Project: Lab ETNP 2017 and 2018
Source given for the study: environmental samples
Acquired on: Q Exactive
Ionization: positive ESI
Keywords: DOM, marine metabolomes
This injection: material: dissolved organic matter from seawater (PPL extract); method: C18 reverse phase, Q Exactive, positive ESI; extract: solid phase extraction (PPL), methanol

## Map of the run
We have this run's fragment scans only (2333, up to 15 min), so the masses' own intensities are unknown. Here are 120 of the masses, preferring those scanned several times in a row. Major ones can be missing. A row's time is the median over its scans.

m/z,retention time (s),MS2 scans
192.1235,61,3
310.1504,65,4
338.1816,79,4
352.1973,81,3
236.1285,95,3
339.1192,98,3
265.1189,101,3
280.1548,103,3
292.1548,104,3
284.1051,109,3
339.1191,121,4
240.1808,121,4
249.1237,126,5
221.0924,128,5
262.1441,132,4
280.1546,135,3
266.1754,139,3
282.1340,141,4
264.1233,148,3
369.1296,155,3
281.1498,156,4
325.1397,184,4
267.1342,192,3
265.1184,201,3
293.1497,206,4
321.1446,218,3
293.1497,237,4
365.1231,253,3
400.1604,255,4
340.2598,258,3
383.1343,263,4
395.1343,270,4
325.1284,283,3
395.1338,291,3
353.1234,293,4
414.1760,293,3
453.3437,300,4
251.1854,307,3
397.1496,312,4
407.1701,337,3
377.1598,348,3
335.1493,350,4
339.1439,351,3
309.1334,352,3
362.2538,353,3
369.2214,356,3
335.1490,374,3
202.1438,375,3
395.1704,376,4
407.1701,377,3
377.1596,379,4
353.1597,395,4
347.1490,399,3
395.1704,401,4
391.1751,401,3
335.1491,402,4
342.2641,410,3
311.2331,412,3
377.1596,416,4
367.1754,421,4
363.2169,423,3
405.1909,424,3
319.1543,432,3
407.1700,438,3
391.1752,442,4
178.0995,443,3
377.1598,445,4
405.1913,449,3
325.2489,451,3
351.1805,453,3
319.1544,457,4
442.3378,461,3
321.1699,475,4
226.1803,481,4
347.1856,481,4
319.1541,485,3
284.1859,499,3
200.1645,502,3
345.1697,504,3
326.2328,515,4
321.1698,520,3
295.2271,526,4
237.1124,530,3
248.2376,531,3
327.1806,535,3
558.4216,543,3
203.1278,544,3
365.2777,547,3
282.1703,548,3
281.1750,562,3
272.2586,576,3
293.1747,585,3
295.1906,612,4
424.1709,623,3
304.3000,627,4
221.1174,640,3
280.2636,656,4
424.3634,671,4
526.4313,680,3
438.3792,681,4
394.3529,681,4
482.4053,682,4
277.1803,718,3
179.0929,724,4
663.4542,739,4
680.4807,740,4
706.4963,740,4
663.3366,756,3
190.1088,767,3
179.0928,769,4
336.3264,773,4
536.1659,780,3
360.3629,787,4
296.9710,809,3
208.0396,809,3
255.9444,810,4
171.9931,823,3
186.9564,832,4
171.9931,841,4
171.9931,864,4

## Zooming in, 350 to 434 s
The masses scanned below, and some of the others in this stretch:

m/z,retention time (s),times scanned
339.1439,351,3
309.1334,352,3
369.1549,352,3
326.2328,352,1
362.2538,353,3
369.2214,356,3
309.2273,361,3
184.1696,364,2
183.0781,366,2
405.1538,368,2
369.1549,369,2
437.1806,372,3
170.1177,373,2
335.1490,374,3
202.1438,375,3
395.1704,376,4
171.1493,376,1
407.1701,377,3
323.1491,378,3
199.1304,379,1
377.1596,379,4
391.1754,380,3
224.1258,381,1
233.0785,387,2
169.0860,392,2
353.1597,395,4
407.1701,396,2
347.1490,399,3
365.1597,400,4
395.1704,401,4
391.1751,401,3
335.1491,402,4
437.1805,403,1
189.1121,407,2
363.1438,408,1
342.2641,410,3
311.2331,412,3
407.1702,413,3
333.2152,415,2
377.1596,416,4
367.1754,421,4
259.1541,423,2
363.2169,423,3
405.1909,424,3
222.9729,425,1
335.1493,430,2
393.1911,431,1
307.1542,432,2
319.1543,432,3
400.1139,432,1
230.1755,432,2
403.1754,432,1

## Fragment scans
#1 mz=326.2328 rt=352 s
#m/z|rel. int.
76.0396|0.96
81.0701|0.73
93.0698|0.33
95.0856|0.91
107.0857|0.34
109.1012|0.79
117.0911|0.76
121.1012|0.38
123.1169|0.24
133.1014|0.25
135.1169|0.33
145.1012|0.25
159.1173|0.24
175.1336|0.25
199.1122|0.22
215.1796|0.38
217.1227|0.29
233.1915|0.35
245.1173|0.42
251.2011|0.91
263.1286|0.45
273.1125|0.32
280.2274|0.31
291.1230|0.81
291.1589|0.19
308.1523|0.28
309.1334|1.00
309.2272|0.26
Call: Ion formula C18H32NO4+; adduct and structure open. Likely class: Carboxylic acids and derivatives.
Assigned peaks:
- 76.0396 C2H6NO2+
- 81.0701 C6H9+
- 93.0698 C7H9+
- 95.0856 C7H11+
- 107.0857 C8H11+
- 109.1012 C8H13+
- 117.0911 C6H13O2+
- 121.1012 C9H13+
- 123.1169 C9H15+
- 133.1014 C10H13+
- 135.1169 C10H15+
- 145.1012 C11H13+
- 159.1173 C12H15+
- 175.1336 C9H19O3+
- 215.1796 C16H23+
- 251.2011 C16H27O2+
- 280.2274 C17H30NO2+

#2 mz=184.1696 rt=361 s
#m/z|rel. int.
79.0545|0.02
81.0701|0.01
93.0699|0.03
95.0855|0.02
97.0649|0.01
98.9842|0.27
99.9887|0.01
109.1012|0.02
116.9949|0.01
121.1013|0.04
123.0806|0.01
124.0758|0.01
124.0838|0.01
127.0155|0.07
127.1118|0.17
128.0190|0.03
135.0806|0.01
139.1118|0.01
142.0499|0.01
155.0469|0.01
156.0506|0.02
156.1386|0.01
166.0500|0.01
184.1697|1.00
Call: Ion formula probably C11H22NO+.

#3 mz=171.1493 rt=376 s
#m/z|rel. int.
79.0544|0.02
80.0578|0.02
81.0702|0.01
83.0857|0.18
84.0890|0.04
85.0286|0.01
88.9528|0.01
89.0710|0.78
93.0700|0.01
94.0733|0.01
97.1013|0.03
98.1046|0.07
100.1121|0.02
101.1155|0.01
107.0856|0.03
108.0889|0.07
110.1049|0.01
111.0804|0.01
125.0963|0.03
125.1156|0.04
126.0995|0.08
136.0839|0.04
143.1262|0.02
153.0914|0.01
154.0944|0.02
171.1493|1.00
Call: Ion C9H19N2O+, likely [M+H]+ of C9H18N2O; structure open.
Assigned peaks:
- 83.0857 C6H11+
- 89.0710 C3H9N2O+
- 97.1013 C7H13+
- 125.0963 C8H13O+
- 171.1493 C9H19N2O+ precursor
Candidates for C9H18N2O [M+H]+, with the chance of each:
- 2-amino-N-cyclohexylpropanamide, CC(N)C(=O)NC1CCCCC1: 0.07
- 2-(methylamino)-N-(1-methylcyclopentyl)acetamide, CNCC(=O)NC1(C)CCCC1: 0.04
- 1-Cyclohexyl-3-ethylurea, CCNC(=O)NC1CCCCC1: 0.04
- something else: 0.85

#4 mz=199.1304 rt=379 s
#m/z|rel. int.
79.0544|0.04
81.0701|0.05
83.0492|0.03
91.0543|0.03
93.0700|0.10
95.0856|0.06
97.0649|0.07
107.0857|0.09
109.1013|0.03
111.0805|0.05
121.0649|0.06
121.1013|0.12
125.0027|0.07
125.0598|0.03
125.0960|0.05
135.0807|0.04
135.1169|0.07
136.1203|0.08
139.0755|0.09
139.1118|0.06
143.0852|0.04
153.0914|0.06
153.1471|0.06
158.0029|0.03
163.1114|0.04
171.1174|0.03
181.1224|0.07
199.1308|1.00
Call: Low-mass fragments fit 153.0914 C9H13O2+, 139.0755 C8H11O2+, 125.0960 C8H13O+, 125.0598 C7H9O2+.

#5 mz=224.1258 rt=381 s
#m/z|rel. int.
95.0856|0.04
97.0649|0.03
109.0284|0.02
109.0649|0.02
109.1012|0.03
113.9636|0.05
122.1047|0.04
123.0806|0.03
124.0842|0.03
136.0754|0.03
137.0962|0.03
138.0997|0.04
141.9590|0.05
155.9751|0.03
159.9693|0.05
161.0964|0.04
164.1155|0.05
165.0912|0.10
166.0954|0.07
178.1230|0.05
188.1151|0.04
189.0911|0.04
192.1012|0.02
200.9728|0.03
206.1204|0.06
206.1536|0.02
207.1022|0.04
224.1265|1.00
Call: Ion formula C10H19NNaO3+; adduct and structure open. This ion alone may not settle the call.

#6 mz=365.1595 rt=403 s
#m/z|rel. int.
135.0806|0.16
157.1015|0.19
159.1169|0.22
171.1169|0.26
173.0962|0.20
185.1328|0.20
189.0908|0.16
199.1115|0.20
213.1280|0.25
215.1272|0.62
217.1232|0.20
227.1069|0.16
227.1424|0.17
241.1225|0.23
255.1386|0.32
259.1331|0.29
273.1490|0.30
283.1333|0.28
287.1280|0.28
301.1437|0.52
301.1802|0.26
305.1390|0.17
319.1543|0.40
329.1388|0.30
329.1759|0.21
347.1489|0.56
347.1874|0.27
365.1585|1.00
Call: Ion C19H25O7+, likely [M+H]+ of C19H24O7; structure open.
Assigned peaks:
- 135.0806 C9H11O+
- 157.1015 C12H13+
- 159.1169 C12H15+
- 171.1169 C13H15+
- 173.0962 C12H13O+
- 185.1328 C14H17+
- 189.0908 C12H13O2+
- 199.1115 C14H15O+
- 213.1280 C15H17O+
- 215.1272 C11H19O4+
- 217.1232 C14H17O2+
- 227.1069 C15H15O2+
- 227.1424 C16H19O+
- 241.1225 C16H17O2+
- 255.1386 C17H19O2+
- 259.1331 C16H19O3+
- 273.1490 C17H21O3+
- 283.1333 C18H19O3+
- 287.1280 C17H19O4+
- 301.1437 C18H21O4+
- 305.1390 C17H21O5+
- 319.1543 C18H23O5+
- 329.1388 C19H21O5+
- 347.1489 C19H23O6+
- 365.1585 C19H25O7+ precursor

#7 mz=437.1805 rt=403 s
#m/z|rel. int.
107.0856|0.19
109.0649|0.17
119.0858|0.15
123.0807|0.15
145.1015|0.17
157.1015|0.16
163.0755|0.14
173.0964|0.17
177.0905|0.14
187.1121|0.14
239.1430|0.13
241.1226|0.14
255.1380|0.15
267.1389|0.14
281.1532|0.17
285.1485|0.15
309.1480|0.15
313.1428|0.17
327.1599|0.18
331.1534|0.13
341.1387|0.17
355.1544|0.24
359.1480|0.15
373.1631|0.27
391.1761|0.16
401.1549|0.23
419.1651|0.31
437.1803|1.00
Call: Ion C22H29O9+, likely [M+H]+ of C22H28O9; structure open. Likely class: Prenol lipids.
Assigned peaks:
- 107.0856 C8H11+
- 109.0649 C7H9O+
- 119.0858 C9H11+
- 123.0807 C8H11O+
- 145.1015 C11H13+
- 157.1015 C12H13+
- 163.0755 C10H11O2+
- 173.0964 C12H13O+
- 177.0905 C11H13O2+
- 187.1121 C13H15O+
- 239.1430 C17H19O+
- 241.1226 C16H17O2+
- 255.1380 C17H19O2+
- 267.1389 C18H19O2+
- 281.1532 C19H21O2+
- 285.1485 C18H21O3+
- 309.1480 C20H21O3+
- 313.1428 C19H21O4+
- 327.1599 C20H23O4+
- 331.1534 C19H23O5+
- 341.1387 C20H21O5+
- 355.1544 C21H23O5+
- 391.1761 C21H27O7+
- 437.1803 C22H29O9+ precursor

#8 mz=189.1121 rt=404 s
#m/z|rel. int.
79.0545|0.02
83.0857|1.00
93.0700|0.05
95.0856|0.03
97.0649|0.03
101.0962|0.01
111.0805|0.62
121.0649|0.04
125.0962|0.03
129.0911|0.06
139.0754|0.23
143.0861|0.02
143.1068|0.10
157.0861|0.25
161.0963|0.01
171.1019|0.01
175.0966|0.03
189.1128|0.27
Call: [M+H]+ of C9H16O4; a weak lead is Suberic acid monomethyl ester, COC(=O)CCCCCCC(=O)O or something close to it.
Assigned peaks:
- 83.0857 C6H11+
- 93.0700 C7H9+
- 111.0805 C7H11O+
- 121.0649 C8H9O+
- 129.0911 C7H13O2+
- 139.0754 C8H11O2+
- 143.1068 C8H15O2+
- 157.0861 C8H13O3+
- 189.1128 C9H17O4+ precursor
Candidates for C9H16O4 [M+H]+, with the chance of each:
- Suberic acid monomethyl ester, COC(=O)CCCCCCC(=O)O: 0.35
- Azelaic acid, O=C(O)CCCCCCCC(=O)O: 0.10
- something else: 0.55

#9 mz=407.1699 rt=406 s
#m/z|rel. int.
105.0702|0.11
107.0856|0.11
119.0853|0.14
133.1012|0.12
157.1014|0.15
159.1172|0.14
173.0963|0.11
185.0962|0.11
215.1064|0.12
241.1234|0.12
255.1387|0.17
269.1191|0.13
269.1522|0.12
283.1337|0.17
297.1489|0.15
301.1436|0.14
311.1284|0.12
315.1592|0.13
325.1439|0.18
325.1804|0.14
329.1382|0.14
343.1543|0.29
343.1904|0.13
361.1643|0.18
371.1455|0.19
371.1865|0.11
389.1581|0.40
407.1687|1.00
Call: Ion C21H27O8+, likely [M+H]+ of C21H26O8; structure open.
Assigned peaks:
- 105.0702 C8H9+
- 107.0856 C8H11+
- 119.0853 C9H11+
- 133.1012 C10H13+
- 157.1014 C12H13+
- 159.1172 C12H15+
- 173.0963 C12H13O+
- 185.0962 C13H13O+
- 215.1064 C14H15O2+
- 241.1234 C16H17O2+
- 255.1387 C17H19O2+
- 283.1337 C18H19O3+
- 297.1489 C19H21O3+
- 301.1436 C18H21O4+
- 311.1284 C19H19O4+
- 315.1592 C19H23O4+
- 325.1439 C20H21O4+
- 329.1382 C19H21O5+
- 343.1543 C20H23O5+
- 361.1643 C20H25O6+
- 407.1687 C21H27O8+ precursor

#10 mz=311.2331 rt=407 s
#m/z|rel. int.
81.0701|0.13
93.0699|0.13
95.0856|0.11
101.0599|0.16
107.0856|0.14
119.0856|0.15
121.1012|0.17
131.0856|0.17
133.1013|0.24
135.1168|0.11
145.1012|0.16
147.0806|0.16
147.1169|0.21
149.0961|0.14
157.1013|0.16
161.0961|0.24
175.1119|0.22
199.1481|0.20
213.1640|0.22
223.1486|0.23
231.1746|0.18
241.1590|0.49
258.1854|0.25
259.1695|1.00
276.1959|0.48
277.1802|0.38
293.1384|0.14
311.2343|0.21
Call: Mass differences fit H2O + NH3 to 276.1959. Candidate ion formulas, none certain: C17H31N2O3+, score 0.54. If C17H31N2O3+: fragment formulas: 276.1959 C17H26NO2+, 258.1854 C17H24NO+, 231.1746 C16H23O+, 213.1640 C16H21+, 199.1481 C15H19+, 161.0961 C11H13O+, 157.1013 C12H13+, 149.0961 C10H13O+, 147.1169 C11H15+, 147.0806 C10H11O+, 145.1012 C11H13+, 135.1168 C10H15+, 133.1013 C10H13+, 131.0856 C10H11+, 121.1012 C9H13+, 119.0856 C9H11+, 107.0856 C8H11+, 101.0599 C5H9O2+, 95.0856 C7H11+, 93.0699 C7H9+, 81.0701 C6H9+.

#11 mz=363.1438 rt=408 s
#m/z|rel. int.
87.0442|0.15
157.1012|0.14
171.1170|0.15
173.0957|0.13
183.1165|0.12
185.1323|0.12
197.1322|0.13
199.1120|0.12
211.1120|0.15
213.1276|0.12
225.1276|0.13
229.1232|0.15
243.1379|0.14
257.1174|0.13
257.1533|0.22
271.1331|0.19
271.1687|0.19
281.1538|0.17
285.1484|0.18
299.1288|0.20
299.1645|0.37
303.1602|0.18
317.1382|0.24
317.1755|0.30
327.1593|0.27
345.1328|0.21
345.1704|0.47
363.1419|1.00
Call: Mass differences fit H2O to 345.1328, CH2O2 to 317.1382, CH2O2 + H2O to 299.1288. Low-mass fragments fit 171.1170 C13H15+, 157.1012 C12H13+, 87.0442 C4H7O2+.

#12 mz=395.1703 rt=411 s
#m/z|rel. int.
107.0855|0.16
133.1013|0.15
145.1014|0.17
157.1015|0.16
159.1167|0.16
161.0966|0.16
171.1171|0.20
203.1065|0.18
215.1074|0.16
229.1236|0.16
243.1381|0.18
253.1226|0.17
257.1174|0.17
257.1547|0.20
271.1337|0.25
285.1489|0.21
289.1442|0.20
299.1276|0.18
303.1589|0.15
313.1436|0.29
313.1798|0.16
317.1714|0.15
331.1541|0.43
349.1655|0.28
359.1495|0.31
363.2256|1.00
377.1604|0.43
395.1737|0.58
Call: Mass differences fit H2O to 377.1604, 2 H2O to 359.1495, CH2O2 to 349.1655, CH2O2 + H2O to 331.1541. Low-mass fragments fit 171.1171 C13H15+, 159.1167 C12H15+, 157.1015 C12H13+, 145.1014 C11H13+, 133.1013 C10H13+, 107.0855 C8H11+.

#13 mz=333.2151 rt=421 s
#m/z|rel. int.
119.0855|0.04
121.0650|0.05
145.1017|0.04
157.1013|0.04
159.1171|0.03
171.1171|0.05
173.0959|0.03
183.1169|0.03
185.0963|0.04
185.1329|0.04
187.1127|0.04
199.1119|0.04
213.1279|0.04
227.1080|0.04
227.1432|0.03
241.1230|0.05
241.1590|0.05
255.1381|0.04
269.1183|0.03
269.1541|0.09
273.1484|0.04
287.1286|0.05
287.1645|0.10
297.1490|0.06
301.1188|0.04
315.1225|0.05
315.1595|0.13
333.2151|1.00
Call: Low-mass fragments fit 173.0959 C12H13O+, 121.0650 C8H9O+, 119.0855 C9H11+.

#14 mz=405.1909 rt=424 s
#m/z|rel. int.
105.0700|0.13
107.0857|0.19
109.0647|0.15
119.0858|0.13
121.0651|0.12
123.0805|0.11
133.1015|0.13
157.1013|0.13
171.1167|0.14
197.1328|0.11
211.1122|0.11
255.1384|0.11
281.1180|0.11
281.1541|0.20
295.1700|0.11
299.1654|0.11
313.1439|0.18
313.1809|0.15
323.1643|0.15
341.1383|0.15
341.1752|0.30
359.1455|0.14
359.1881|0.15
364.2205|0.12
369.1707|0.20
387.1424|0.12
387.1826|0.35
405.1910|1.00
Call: Ion C22H29O7+, likely [M+H]+ of C22H28O7; structure open.
Assigned peaks:
- 105.0700 C8H9+
- 107.0857 C8H11+
- 109.0647 C7H9O+
- 119.0858 C9H11+
- 121.0651 C8H9O+
- 123.0805 C8H11O+
- 133.1015 C10H13+
- 157.1013 C12H13+
- 171.1167 C13H15+
- 197.1328 C15H17+
- 211.1122 C15H15O+
- 255.1384 C17H19O2+
- 281.1541 C19H21O2+
- 295.1700 C20H23O2+
- 299.1654 C19H23O3+
- 313.1439 C19H21O4+
- 313.1809 C20H25O3+
- 323.1643 C21H23O3+
- 341.1383 C20H21O5+
- 341.1752 C21H25O4+
- 369.1707 C22H25O5+
- 405.1910 C22H29O7+ precursor

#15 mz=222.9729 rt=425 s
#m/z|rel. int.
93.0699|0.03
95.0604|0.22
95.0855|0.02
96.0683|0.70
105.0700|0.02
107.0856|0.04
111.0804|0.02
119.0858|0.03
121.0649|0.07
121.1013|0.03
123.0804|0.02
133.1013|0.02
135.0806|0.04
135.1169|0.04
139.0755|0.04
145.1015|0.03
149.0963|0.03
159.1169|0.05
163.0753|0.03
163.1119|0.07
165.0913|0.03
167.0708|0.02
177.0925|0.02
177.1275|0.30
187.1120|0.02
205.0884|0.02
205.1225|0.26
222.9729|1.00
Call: No confident match or formula.

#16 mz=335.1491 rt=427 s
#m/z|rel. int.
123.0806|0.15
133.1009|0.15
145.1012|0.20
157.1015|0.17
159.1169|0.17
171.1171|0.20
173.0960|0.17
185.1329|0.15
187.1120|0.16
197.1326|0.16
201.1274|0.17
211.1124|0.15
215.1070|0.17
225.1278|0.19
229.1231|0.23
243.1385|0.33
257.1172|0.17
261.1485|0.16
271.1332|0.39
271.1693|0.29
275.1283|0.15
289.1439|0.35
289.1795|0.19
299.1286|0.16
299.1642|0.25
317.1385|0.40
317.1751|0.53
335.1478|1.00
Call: Ion C18H23O6+, likely [M+H]+ of C18H22O6; structure open.
Assigned peaks:
- 123.0806 C8H11O+
- 133.1009 C10H13+
- 145.1012 C11H13+
- 157.1015 C12H13+
- 159.1169 C12H15+
- 171.1171 C13H15+
- 173.0960 C12H13O+
- 185.1329 C14H17+
- 187.1120 C13H15O+
- 197.1326 C15H17+
- 201.1274 C14H17O+
- 211.1124 C15H15O+
- 215.1070 C14H15O2+
- 225.1278 C16H17O+
- 229.1231 C15H17O2+
- 243.1385 C16H19O2+
- 257.1172 C16H17O3+
- 261.1485 C16H21O3+
- 271.1332 C17H19O3+
- 275.1283 C16H19O4+
- 289.1439 C17H21O4+
- 299.1286 C18H19O4+
- 317.1385 C18H21O5+
- 335.1478 C18H23O6+ precursor

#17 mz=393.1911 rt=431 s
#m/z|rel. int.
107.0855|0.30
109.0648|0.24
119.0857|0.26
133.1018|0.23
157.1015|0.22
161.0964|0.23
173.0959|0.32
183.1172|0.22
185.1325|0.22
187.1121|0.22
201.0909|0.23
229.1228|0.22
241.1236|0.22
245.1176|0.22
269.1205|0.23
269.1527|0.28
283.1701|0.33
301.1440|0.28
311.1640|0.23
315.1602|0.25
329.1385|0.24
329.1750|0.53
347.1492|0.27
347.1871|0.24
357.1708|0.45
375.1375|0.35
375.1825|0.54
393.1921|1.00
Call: Ion C21H29O7+, likely [M+H]+ of C21H28O7; structure open.
Assigned peaks:
- 107.0855 C8H11+
- 109.0648 C7H9O+
- 119.0857 C9H11+
- 133.1018 C10H13+
- 157.1015 C12H13+
- 161.0964 C11H13O+
- 173.0959 C12H13O+
- 183.1172 C14H15+
- 185.1325 C14H17+
- 187.1121 C13H15O+
- 201.0909 C13H13O2+
- 229.1228 C15H17O2+
- 245.1176 C15H17O3+
- 283.1701 C19H23O2+
- 301.1440 C18H21O4+
- 311.1640 C20H23O3+
- 315.1602 C19H23O4+
- 329.1385 C19H21O5+
- 329.1750 C20H25O4+
- 347.1492 C19H23O6+
- 357.1708 C21H25O5+
- 393.1921 C21H29O7+ precursor

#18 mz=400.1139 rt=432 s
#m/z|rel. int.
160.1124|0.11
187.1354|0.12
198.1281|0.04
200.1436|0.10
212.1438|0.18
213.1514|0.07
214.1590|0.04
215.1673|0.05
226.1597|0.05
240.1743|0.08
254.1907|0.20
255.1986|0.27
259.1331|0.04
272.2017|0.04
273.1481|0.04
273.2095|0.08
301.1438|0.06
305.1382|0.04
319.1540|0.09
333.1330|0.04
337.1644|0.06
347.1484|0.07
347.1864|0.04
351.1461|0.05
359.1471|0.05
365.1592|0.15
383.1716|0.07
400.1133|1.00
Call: Low-mass fragments fit 160.1124 C11H14N+.

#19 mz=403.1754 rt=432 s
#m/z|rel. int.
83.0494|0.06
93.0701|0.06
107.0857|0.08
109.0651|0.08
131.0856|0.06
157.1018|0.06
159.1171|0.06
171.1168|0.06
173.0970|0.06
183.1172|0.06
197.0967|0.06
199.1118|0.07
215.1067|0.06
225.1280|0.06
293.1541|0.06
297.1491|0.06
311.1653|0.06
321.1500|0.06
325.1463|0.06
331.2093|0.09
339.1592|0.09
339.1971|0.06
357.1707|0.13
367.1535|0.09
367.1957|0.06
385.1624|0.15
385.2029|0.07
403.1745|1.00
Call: Ion C22H27O7+, likely [M+H]+ of C22H26O7; structure open.
Assigned peaks:
- 83.0494 C5H7O+
- 93.0701 C7H9+
- 107.0857 C8H11+
- 109.0651 C7H9O+
- 131.0856 C10H11+
- 157.1018 C12H13+
- 159.1171 C12H15+
- 171.1168 C13H15+
- 173.0970 C12H13O+
- 183.1172 C14H15+
- 197.0967 C14H13O+
- 199.1118 C14H15O+
- 215.1067 C14H15O2+
- 225.1280 C16H17O+
- 293.1541 C20H21O2+
- 297.1491 C19H21O3+
- 311.1653 C20H23O3+
- 339.1592 C21H23O4+
- 357.1707 C21H25O5+
- 367.1535 C22H23O5+
- 403.1745 C22H27O7+ precursor
Candidates for C22H26O7 [M+H]+, with the chance of each:
- C=CCOC(=O)C1C2C3(C)C(=O)OC2(C(O)C2OC23)C2CCC3(O)CC12CC3=C: 0.06
- CC(C)C12OC1C1OC13C1(C)CCC4=C(COC4=O)C1CC(C)C31OC(=O)OC21: 0.04
- CC(=O)c1oc(O)c2c1C1CC3OC34C(O)C3(C(C)C)OC3C3OC34C1(C)CC2: 0.03
- CC12C(=CC(=O)C(=O)C1C=O)CCC1C2C(=O)CC2(C)C1CCC2(O)C(=O)CO: 0.03
- something else: 0.84

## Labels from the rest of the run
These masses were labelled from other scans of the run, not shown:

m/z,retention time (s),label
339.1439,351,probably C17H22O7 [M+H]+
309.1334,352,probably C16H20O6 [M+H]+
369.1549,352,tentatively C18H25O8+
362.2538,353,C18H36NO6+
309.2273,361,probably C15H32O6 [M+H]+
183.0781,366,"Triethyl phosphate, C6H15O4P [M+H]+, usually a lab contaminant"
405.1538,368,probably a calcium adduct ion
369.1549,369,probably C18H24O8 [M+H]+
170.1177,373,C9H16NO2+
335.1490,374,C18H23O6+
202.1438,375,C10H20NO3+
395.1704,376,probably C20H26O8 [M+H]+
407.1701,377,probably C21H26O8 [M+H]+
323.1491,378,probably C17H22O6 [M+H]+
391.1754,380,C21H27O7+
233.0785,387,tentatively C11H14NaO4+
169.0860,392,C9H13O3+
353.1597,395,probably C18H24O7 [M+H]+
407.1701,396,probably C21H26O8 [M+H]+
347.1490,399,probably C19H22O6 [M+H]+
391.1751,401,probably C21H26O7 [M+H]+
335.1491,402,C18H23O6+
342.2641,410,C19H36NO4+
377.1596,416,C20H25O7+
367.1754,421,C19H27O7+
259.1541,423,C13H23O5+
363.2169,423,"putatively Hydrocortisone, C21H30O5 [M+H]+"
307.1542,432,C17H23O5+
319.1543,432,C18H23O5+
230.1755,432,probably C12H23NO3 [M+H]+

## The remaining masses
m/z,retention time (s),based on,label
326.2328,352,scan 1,C18H32NO4+
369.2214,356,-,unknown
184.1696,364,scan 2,tentatively C11H22NO+
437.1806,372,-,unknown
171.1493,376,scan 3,probably C9H18N2O [M+H]+
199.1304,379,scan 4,unknown
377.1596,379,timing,probably [M+H-H2O]+ of the molecule that gives 395.1704 (C20H26O8)
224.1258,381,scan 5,probably C10H19NNaO3+
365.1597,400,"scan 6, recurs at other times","probably C19H24O7 [M+H]+ (perhaps background, or a peak's tail)"
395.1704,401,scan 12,unknown
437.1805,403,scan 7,probably C22H28O9 [M+H]+
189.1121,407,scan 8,"tentatively Suberic acid monomethyl ester or an isomer, C9H16O4 [M+H]+"
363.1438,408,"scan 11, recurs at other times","unknown (perhaps background, or a peak's tail)"
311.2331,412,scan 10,unknown
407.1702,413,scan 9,probably C21H26O8 [M+H]+
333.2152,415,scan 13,unknown
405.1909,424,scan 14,probably C22H28O7 [M+H]+
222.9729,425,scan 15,unknown
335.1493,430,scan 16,probably C18H22O6 [M+H]+
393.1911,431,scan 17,probably C21H28O7 [M+H]+
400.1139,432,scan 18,unknown
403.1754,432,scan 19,probably C22H26O7 [M+H]+

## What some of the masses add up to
- At 376 s, 2 masses probably come from one molecule, C20H26O8: 395.1704 [M+H]+ and 377.1596 [M+H-H2O]+.